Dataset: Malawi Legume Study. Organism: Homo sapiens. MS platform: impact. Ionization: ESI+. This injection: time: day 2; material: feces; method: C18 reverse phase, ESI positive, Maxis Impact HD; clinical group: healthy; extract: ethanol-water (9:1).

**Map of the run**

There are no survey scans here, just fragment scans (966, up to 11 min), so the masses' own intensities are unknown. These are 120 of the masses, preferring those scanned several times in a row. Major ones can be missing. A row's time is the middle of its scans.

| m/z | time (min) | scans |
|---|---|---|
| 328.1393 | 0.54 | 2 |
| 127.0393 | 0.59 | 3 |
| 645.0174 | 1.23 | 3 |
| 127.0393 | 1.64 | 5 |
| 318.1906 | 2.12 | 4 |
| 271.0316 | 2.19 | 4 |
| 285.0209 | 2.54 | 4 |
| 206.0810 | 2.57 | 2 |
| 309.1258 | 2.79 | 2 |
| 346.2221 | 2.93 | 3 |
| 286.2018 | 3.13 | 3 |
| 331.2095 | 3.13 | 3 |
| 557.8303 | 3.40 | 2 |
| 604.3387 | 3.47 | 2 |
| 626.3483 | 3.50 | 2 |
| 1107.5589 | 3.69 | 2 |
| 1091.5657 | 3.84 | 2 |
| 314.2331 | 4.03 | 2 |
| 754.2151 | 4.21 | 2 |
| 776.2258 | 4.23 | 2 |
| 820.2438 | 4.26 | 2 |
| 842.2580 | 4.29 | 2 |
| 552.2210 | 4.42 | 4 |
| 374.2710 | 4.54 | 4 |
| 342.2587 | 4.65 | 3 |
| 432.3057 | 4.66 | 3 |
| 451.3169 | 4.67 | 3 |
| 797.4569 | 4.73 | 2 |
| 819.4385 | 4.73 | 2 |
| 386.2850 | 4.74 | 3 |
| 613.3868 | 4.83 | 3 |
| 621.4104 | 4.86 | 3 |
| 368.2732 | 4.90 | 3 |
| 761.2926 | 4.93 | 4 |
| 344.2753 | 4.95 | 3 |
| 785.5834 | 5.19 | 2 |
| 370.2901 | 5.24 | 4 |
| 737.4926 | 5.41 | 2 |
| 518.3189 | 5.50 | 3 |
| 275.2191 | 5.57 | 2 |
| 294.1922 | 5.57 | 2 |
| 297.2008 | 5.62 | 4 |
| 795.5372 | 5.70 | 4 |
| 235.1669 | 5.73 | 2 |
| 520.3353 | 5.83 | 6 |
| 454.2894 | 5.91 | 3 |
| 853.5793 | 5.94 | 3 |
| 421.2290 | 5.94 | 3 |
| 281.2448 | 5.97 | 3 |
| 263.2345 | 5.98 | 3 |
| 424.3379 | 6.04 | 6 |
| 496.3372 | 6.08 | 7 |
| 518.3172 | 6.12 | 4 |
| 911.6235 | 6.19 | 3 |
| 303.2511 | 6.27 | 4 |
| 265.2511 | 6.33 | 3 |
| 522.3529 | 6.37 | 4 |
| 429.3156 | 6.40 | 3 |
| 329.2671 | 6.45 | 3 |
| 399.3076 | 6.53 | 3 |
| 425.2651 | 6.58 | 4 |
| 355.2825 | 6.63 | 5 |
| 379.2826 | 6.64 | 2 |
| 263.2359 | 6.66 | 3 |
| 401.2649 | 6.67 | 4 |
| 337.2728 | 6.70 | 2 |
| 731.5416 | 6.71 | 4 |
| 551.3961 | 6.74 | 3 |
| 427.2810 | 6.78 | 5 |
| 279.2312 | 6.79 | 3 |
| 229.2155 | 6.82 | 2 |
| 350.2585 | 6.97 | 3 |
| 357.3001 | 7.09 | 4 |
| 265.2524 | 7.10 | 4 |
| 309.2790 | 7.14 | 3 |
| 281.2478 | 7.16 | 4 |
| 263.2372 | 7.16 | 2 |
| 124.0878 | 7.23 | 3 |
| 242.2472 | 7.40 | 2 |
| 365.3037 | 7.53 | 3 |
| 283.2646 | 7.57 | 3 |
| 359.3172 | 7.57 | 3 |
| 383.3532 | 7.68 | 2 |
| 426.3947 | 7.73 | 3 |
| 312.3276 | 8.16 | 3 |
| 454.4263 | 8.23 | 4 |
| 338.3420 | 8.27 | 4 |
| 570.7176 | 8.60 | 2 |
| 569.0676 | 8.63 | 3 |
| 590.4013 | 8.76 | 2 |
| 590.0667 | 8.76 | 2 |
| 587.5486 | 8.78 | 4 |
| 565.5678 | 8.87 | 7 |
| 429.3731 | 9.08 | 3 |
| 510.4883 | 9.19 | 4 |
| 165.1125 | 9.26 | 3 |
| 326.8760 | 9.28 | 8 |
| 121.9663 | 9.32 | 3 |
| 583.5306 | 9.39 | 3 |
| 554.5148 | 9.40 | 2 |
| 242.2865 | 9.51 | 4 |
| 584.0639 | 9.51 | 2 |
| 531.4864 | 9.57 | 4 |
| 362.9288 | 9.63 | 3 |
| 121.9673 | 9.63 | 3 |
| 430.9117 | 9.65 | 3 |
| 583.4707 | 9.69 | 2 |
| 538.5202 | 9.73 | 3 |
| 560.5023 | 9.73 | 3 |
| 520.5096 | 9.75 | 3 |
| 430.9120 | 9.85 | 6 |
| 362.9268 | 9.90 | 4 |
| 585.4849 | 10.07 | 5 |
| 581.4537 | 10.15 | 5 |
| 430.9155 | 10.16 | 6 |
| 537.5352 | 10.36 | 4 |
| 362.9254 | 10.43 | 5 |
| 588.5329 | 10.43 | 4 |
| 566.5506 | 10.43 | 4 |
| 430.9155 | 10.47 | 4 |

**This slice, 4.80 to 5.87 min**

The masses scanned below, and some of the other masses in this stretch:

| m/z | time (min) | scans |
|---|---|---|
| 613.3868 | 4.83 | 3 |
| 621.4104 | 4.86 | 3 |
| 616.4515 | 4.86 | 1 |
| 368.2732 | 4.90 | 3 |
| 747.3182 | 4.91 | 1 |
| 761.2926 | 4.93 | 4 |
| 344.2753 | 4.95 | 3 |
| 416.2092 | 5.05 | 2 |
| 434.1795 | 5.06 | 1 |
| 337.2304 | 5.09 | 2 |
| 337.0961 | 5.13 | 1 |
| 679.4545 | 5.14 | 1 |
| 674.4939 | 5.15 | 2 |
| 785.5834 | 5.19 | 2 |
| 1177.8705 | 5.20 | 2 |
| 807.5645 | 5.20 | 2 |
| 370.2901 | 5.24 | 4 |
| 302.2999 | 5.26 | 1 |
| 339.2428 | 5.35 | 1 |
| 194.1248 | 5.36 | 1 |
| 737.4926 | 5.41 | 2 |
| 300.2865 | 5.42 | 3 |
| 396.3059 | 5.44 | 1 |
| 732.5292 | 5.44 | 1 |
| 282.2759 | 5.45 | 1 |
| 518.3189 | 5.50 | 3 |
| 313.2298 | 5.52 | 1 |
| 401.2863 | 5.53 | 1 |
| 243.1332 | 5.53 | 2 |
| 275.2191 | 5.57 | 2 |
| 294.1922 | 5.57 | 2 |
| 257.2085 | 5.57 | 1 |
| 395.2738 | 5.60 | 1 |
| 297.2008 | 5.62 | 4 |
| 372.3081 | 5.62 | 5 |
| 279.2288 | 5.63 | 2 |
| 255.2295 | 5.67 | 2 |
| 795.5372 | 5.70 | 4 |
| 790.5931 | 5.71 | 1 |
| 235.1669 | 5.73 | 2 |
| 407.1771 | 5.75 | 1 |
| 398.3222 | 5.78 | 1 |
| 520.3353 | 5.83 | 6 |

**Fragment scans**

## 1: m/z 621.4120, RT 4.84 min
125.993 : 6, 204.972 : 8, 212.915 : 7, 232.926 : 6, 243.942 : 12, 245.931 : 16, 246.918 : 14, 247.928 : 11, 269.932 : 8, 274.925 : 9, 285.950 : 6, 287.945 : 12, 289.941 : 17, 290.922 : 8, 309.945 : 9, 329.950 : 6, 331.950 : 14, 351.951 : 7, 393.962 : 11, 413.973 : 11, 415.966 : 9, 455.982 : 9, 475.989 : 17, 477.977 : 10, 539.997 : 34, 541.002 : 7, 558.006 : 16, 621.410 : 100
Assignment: Best ion formula, uncertain: C30H62NaO11+. Another ion of the same compound would help confirm this. Much of the strong signal is not assigned to this ion.

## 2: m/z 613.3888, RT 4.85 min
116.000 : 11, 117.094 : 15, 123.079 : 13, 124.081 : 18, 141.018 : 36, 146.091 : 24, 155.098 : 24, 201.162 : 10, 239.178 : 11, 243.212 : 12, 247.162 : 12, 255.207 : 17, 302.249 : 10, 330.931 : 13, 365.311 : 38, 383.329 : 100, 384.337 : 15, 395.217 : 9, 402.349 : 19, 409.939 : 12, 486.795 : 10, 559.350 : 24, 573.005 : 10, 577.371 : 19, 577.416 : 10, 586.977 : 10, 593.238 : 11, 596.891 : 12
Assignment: Likely formula C33H56O10 ([M+H]+, ion C33H57O10+). A better scan would help confirm this. (p = 0.74).
Fragment ions: 123.079 = C8H11O+; 141.018 = C6H5O4+; 201.162 = C15H21+; 239.178 = C18H23+; 243.212 = C18H27+; 383.329 = C27H43O+; 559.350 = C29H51O10+; 577.371 = C33H53O8+

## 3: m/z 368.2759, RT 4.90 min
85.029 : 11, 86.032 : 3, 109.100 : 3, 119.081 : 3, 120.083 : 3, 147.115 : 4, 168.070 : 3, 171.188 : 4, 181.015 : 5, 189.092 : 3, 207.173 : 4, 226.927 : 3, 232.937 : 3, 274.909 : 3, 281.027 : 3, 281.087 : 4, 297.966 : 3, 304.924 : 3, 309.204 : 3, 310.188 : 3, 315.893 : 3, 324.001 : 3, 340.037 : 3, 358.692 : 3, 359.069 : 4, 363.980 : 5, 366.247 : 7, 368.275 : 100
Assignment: Composition C21H38NO4+; not identified further. A better scan would help confirm this.

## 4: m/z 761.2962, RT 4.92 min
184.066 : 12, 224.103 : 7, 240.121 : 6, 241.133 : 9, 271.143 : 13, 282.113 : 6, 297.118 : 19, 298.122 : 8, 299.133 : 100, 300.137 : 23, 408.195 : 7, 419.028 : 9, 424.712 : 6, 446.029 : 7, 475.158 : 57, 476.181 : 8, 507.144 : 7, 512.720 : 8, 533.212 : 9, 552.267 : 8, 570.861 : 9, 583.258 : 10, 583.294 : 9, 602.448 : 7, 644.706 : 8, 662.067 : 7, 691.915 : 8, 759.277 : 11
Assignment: Best ion formula, uncertain: C39H45N4O12+. A better scan would help confirm this. (p = 0.73).
Structure candidates for C39H44N4O12 [M+H]+, most likely first: Bilirubin glucuronide, C=CC1=C(C)C(=Cc2[nH]c(Cc3[nH]c(C=C4NC(=O)C(C)=C4C=C)c(C)c3CCC(=O)O)c(CCC(=O)OC3OC(C(=O)O)C(O)C(O)C3O)c2C)NC1=O (0.15); mono(glucosyluronic acid)bilirubin, C=CC1=C(C)C(=Cc2[nH]c(Cc3[nH]c(C=C4NC(=O)C(C)=C4C=C)c(C)c3CCC(=O)OC3OC(C(=O)O)C(O)C(O)C3O)c(CCC(=O)O)c2C)NC1=O (0.08); C=CC1=C(C)C(=CC2=NC(Cc3[nH]c(C=C4NC(=O)C(C)=C4C=C)c(C)c3CCC(=O)OC3OC(C(=O)O)C(O)C(O)C3O)C(CCC(=O)O)=C2C)NC1=O (0.04); C=CC1=C(C)C(=Cc2[nH]c(Cc3[nH]c(C=C4NC(=O)C(C)=C4C=C)c(C)c3CCC(=O)O)c(CCC(=O)OC3C(O)OC(C(=O)O)C(O)C3O)c2C)NC1=O (0.03); something else (0.70)
Fragment ions: 224.103 = C10H14N3O3+; 241.133 = C15H17N2O+; 271.143 = C16H19N2O2+; 282.113 = C17H16NO3+

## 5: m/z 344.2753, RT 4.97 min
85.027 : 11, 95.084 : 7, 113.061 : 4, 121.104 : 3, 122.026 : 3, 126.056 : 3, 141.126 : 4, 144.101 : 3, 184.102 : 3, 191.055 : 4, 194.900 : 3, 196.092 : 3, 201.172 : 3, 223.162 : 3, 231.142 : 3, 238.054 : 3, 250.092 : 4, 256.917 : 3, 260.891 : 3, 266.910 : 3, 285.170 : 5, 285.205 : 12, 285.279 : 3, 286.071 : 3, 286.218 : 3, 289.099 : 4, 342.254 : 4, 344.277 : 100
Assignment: Best ion formula, uncertain: C19H38NO4+. A better scan would help confirm this.

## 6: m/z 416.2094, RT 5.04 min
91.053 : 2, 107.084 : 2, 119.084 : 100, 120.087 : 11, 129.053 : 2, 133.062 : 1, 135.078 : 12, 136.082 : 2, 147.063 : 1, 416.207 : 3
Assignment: Best ion formula, uncertain: C23H30NO6+. A better scan would help confirm this. (p = 0.75).
Fragment ions: 119.084 = C9H11+; 416.207 = precursor

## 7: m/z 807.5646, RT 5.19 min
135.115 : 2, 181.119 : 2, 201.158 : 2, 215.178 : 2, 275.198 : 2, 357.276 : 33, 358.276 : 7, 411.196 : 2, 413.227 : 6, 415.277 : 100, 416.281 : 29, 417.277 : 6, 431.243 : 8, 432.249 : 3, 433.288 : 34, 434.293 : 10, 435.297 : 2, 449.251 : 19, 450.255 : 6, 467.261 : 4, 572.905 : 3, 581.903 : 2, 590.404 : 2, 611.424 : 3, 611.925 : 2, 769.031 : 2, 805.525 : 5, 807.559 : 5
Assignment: Best ion formula, uncertain: C48H80NaO8+. A better scan would help confirm this. (p = 0.82).
Fragment ions: 415.277 = C24H40NaO4+

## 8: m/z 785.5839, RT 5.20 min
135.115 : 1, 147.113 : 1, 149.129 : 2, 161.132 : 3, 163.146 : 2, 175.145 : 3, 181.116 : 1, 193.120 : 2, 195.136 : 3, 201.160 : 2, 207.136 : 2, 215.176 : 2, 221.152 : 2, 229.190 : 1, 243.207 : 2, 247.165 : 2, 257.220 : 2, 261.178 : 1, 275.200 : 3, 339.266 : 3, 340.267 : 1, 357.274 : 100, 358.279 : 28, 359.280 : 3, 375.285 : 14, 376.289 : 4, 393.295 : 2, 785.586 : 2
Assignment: Best ion formula, uncertain: C48H81O8+. A better scan would help confirm this. (p = 0.72).
Fragment ions: 357.274 = C24H37O2+; 375.285 = C24H39O3+; 785.586 = precursor

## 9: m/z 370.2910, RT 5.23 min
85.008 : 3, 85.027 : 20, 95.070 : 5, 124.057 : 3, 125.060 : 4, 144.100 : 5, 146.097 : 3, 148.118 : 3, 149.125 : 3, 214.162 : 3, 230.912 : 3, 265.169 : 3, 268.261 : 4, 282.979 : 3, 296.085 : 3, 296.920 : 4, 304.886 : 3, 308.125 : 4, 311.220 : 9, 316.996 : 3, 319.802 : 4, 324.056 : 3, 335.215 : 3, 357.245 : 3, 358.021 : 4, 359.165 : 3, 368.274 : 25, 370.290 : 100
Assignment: Composition C21H40NO4+; not identified further. A better scan would help confirm this.

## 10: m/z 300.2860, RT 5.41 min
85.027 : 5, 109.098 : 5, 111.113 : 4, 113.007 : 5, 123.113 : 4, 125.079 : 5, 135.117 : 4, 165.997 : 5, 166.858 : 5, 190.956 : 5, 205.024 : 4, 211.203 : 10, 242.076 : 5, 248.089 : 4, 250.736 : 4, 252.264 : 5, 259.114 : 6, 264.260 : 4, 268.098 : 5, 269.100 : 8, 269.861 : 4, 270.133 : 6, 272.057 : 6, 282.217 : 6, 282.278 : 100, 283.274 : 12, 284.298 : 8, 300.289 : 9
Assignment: Composition C18H38NO2+; not identified further. A better scan would help confirm this. (p = 0.90).
Fragment ions: 85.027 = C4H5O2+; 211.203 = C14H27O+; 282.278 = C18H36NO+; 300.289 = precursor

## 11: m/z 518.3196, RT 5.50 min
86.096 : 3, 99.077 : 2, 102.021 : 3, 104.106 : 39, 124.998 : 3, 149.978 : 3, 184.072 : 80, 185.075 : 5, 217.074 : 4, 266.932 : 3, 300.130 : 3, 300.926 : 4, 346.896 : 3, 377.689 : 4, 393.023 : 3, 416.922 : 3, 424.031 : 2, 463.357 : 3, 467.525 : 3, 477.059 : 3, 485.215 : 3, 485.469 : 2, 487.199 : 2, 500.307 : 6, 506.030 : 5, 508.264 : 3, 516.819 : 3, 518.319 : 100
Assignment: Likely formula C26H48NO7P ([M+H]+, ion C26H49NO7P+). (p = 0.84). Likely class: Glycerophospholipids.
Fragment ions: 86.096 = C5H12N+; 104.106 = C5H14NO+; 184.072 = C5H15NO4P+; 500.307 = C26H47NO6P+; 518.319 = precursor

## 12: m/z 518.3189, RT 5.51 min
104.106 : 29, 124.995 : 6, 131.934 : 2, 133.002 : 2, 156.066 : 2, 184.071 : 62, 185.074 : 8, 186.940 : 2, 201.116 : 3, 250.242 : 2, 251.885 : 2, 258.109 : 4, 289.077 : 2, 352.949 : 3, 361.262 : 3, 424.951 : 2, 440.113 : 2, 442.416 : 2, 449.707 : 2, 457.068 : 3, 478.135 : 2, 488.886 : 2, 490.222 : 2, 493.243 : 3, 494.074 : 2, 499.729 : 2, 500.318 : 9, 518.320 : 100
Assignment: Tentatively the lipid LPC 18:3 (C26H48NO7P, [M+H]+). (p = 0.59).
Fragment ions: 104.106 = C5H14NO+; 184.071 = C5H15NO4P+; 500.318 = C26H47NO6P+; 518.320 = precursor

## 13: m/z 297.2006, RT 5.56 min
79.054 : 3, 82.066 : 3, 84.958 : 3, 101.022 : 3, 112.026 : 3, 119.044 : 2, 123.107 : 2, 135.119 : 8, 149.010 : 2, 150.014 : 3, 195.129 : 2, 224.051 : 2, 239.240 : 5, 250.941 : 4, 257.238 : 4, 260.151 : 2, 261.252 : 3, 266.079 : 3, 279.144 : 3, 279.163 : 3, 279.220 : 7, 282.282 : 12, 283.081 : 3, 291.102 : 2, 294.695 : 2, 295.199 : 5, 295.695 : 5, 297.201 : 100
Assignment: Composition C15H30NaO4+; not identified further. Another ion of the same compound would help confirm this.

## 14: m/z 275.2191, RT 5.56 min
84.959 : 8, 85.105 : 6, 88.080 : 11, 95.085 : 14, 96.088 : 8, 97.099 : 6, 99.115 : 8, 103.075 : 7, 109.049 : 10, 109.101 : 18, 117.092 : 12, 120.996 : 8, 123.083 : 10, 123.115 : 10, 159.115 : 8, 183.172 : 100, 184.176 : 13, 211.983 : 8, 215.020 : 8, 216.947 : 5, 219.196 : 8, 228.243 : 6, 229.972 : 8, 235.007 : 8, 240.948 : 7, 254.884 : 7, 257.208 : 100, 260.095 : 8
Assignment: Tentatively the lipid MG 12:0 (C15H30O4, [M+H]+). (p = 0.58).
Fragment ions: 95.085 = C7H11+; 99.115 = C7H15+; 103.075 = C5H11O2+; 109.049 = C3H9O4+; 109.101 = C8H13+; 117.092 = C6H13O2+; 123.115 = C9H15+; 159.115 = C12H15+; 183.172 = C12H23O+; 219.196 = C12H27O3+; 257.208 = C15H29O3+

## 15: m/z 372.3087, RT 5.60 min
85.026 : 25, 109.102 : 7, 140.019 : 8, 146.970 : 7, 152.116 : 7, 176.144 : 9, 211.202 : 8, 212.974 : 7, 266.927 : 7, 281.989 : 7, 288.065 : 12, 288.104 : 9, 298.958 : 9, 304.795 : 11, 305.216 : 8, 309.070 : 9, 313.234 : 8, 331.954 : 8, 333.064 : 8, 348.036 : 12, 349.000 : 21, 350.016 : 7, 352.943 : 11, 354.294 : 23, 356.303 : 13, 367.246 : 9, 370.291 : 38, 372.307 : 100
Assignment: Best ion formula, uncertain: C21H42NO4+. A better scan would help confirm this.

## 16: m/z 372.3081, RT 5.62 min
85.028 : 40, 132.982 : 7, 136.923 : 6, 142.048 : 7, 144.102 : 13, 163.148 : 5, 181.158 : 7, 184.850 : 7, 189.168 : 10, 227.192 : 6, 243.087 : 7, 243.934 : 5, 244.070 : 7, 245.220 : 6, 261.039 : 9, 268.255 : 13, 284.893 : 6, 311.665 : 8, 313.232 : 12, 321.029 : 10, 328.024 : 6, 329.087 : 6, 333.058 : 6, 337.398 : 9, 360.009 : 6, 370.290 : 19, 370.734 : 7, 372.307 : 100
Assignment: Best ion formula, uncertain: C21H42NO4+. A better scan would help confirm this.

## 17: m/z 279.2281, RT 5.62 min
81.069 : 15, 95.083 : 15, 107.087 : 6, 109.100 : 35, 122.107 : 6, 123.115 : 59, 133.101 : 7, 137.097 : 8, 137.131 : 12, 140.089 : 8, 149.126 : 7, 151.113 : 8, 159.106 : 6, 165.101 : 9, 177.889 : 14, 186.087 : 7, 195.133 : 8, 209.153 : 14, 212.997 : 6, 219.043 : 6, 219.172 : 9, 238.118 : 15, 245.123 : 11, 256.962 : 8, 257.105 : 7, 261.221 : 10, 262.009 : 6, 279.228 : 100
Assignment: Best ion formula, uncertain: C16H32NaO2+. A better scan would help confirm this. (p = 0.76).
Structure candidates for C16H32O2 [M+Na]+, most likely first: Palmitic acid, CCCCCCCCCCCCCCCC(=O)O (0.28); something else (0.72)
Fragment ions: 81.069 = C6H9+; 107.087 = C8H11+; 195.133 = C10H20NaO2+; 209.153 = C11H22NaO2+; 219.172 = C13H24NaO+; 261.221 = C16H30NaO+; 279.228 = precursor

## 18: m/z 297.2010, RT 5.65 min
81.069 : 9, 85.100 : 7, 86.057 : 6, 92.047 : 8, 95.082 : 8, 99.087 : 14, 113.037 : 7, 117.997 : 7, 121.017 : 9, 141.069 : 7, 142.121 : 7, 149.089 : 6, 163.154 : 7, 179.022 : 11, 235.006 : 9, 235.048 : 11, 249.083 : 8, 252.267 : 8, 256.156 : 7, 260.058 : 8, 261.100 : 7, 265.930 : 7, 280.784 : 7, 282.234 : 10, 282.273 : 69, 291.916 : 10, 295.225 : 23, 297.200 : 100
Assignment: Elutes with scan 14, and the two masses fit one molecule, C15H30O4, as [M+H]+ there and [M+Na]+ here. That would make the ion C15H30NaO4+.

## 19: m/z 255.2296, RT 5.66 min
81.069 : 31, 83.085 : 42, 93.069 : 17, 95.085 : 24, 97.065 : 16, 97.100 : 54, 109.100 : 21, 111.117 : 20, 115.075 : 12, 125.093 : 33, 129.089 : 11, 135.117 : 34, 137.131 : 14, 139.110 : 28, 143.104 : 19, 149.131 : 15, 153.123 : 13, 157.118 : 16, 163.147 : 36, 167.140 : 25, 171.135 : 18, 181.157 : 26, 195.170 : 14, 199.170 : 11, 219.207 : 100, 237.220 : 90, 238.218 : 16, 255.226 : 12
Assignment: Composition C16H31O2+; not identified further. (p = 1.00).
Fragment ions: 81.069 = C6H9+; 83.085 = C6H11+; 93.069 = C7H9+; 95.085 = C7H11+; 97.065 = C6H9O+; 97.100 = C7H13+; 109.100 = C8H13+; 111.117 = C8H15+; 115.075 = C6H11O2+; 129.089 = C7H13O2+; 135.117 = C10H15+; 137.131 = C10H17+; 139.110 = C9H15O+; 181.157 = C12H21O+; 199.170 = C12H23O2+; 237.220 = C16H29O+

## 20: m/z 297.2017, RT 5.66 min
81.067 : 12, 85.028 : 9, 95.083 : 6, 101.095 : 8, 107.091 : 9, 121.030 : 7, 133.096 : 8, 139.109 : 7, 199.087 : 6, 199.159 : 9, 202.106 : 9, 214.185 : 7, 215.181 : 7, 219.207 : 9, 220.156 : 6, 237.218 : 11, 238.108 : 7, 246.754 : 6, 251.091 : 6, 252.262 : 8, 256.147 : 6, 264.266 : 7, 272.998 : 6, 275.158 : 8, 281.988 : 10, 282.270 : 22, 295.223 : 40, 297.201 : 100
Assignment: Comes out with scan 14, and the two masses fit one molecule, C15H30O4, as [M+H]+ there and [M+Na]+ here. So this ion is probably C15H30NaO4+.

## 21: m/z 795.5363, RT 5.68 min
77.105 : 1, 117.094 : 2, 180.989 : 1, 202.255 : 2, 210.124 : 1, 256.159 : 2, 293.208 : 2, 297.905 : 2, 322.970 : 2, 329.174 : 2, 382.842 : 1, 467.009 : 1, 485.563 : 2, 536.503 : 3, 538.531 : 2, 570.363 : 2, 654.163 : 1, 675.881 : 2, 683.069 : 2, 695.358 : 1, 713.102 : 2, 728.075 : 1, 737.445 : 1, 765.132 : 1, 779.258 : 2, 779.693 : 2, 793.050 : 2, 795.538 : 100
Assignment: Best ion formula, uncertain: C39H80NaO14+. Another ion of the same compound would help confirm this.

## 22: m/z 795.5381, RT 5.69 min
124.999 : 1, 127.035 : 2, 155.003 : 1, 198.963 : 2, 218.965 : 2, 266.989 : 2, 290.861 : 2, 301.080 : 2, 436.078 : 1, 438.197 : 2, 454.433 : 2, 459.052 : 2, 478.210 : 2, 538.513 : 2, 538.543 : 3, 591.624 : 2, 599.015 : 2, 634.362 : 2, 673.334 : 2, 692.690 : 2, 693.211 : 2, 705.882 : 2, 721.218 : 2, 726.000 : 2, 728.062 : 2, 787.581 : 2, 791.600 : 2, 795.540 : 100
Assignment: Best ion formula, uncertain: C39H80NaO14+. Another ion of the same compound would help confirm this.

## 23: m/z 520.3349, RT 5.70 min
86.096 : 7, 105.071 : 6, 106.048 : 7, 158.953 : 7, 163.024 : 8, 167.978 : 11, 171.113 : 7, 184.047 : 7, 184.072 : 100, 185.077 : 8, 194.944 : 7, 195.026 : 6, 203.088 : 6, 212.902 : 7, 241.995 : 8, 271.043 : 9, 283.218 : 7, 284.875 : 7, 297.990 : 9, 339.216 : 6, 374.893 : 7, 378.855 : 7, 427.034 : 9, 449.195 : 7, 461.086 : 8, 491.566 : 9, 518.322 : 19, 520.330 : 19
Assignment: Best ion formula, uncertain: C26H51NO7P+. (p = 0.54). Likely class: Glycerophospholipids.
Fragment ions: 86.096 = C5H12N+; 105.071 = C8H9+; 106.048 = C3H8NO3+; 184.072 = C5H15NO4P+

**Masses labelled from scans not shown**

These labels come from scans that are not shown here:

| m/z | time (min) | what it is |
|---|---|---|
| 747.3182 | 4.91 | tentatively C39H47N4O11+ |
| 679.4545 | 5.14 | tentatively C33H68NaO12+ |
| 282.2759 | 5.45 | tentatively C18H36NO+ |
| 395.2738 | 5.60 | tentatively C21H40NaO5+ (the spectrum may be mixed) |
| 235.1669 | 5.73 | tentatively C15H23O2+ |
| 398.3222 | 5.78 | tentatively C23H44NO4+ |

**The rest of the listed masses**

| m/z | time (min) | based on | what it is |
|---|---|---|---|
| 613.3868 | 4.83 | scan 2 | probably C33H56O10 [M+H]+ |
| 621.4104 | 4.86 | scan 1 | tentatively C30H62NaO11+ (the spectrum may be mixed) |
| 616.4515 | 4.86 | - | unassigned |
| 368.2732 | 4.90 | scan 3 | probably C21H38NO4+ |
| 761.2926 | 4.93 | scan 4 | tentatively C39H45N4O12+ |
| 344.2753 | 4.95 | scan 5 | tentatively C19H38NO4+ |
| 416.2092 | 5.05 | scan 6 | tentatively C23H30NO6+ |
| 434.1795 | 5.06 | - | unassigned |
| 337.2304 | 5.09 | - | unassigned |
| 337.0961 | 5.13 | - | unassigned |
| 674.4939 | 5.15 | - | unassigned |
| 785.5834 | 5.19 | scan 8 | tentatively C48H81O8+ |
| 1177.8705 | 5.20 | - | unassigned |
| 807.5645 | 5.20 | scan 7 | tentatively C48H80NaO8+ |
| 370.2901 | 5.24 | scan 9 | probably C21H40NO4+ |
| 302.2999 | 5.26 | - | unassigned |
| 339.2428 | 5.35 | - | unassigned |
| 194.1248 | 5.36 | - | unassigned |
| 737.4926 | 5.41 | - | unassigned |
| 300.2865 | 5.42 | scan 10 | probably C18H38NO2+ |
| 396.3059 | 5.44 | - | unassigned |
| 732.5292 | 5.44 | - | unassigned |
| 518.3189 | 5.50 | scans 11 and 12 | tentatively LPC 18:3, C26H48NO7P [M+H]+ |
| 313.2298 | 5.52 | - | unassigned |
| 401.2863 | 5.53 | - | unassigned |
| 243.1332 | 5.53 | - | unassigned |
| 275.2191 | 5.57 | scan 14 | tentatively MG 12:0, C15H30O4 [M+H]+ |
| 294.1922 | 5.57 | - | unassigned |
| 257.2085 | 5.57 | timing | probably [M+H-H2O]+ of the molecule that gives 275.2191 (tentatively MG 12:0) |
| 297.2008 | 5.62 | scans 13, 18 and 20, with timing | probably [M+Na]+ of the molecule that gives 275.2191 (tentatively MG 12:0) |
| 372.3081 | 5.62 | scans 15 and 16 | tentatively C21H42NO4+ |
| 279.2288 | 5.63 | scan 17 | tentatively C16H32NaO2+ |
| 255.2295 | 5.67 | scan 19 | C16H31O2+ |
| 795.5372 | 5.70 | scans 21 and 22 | tentatively C39H80NaO14+ |
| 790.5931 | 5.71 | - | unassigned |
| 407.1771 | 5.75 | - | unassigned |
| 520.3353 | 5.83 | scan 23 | tentatively C26H51NO7P+ |

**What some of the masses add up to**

- At 5.57 min, 3 masses probably come from one molecule, tentatively MG 12:0 (C15H30O4): 275.2191 [M+H]+, 297.2008 [M+Na]+ and 257.2085 [M+H-H2O]+.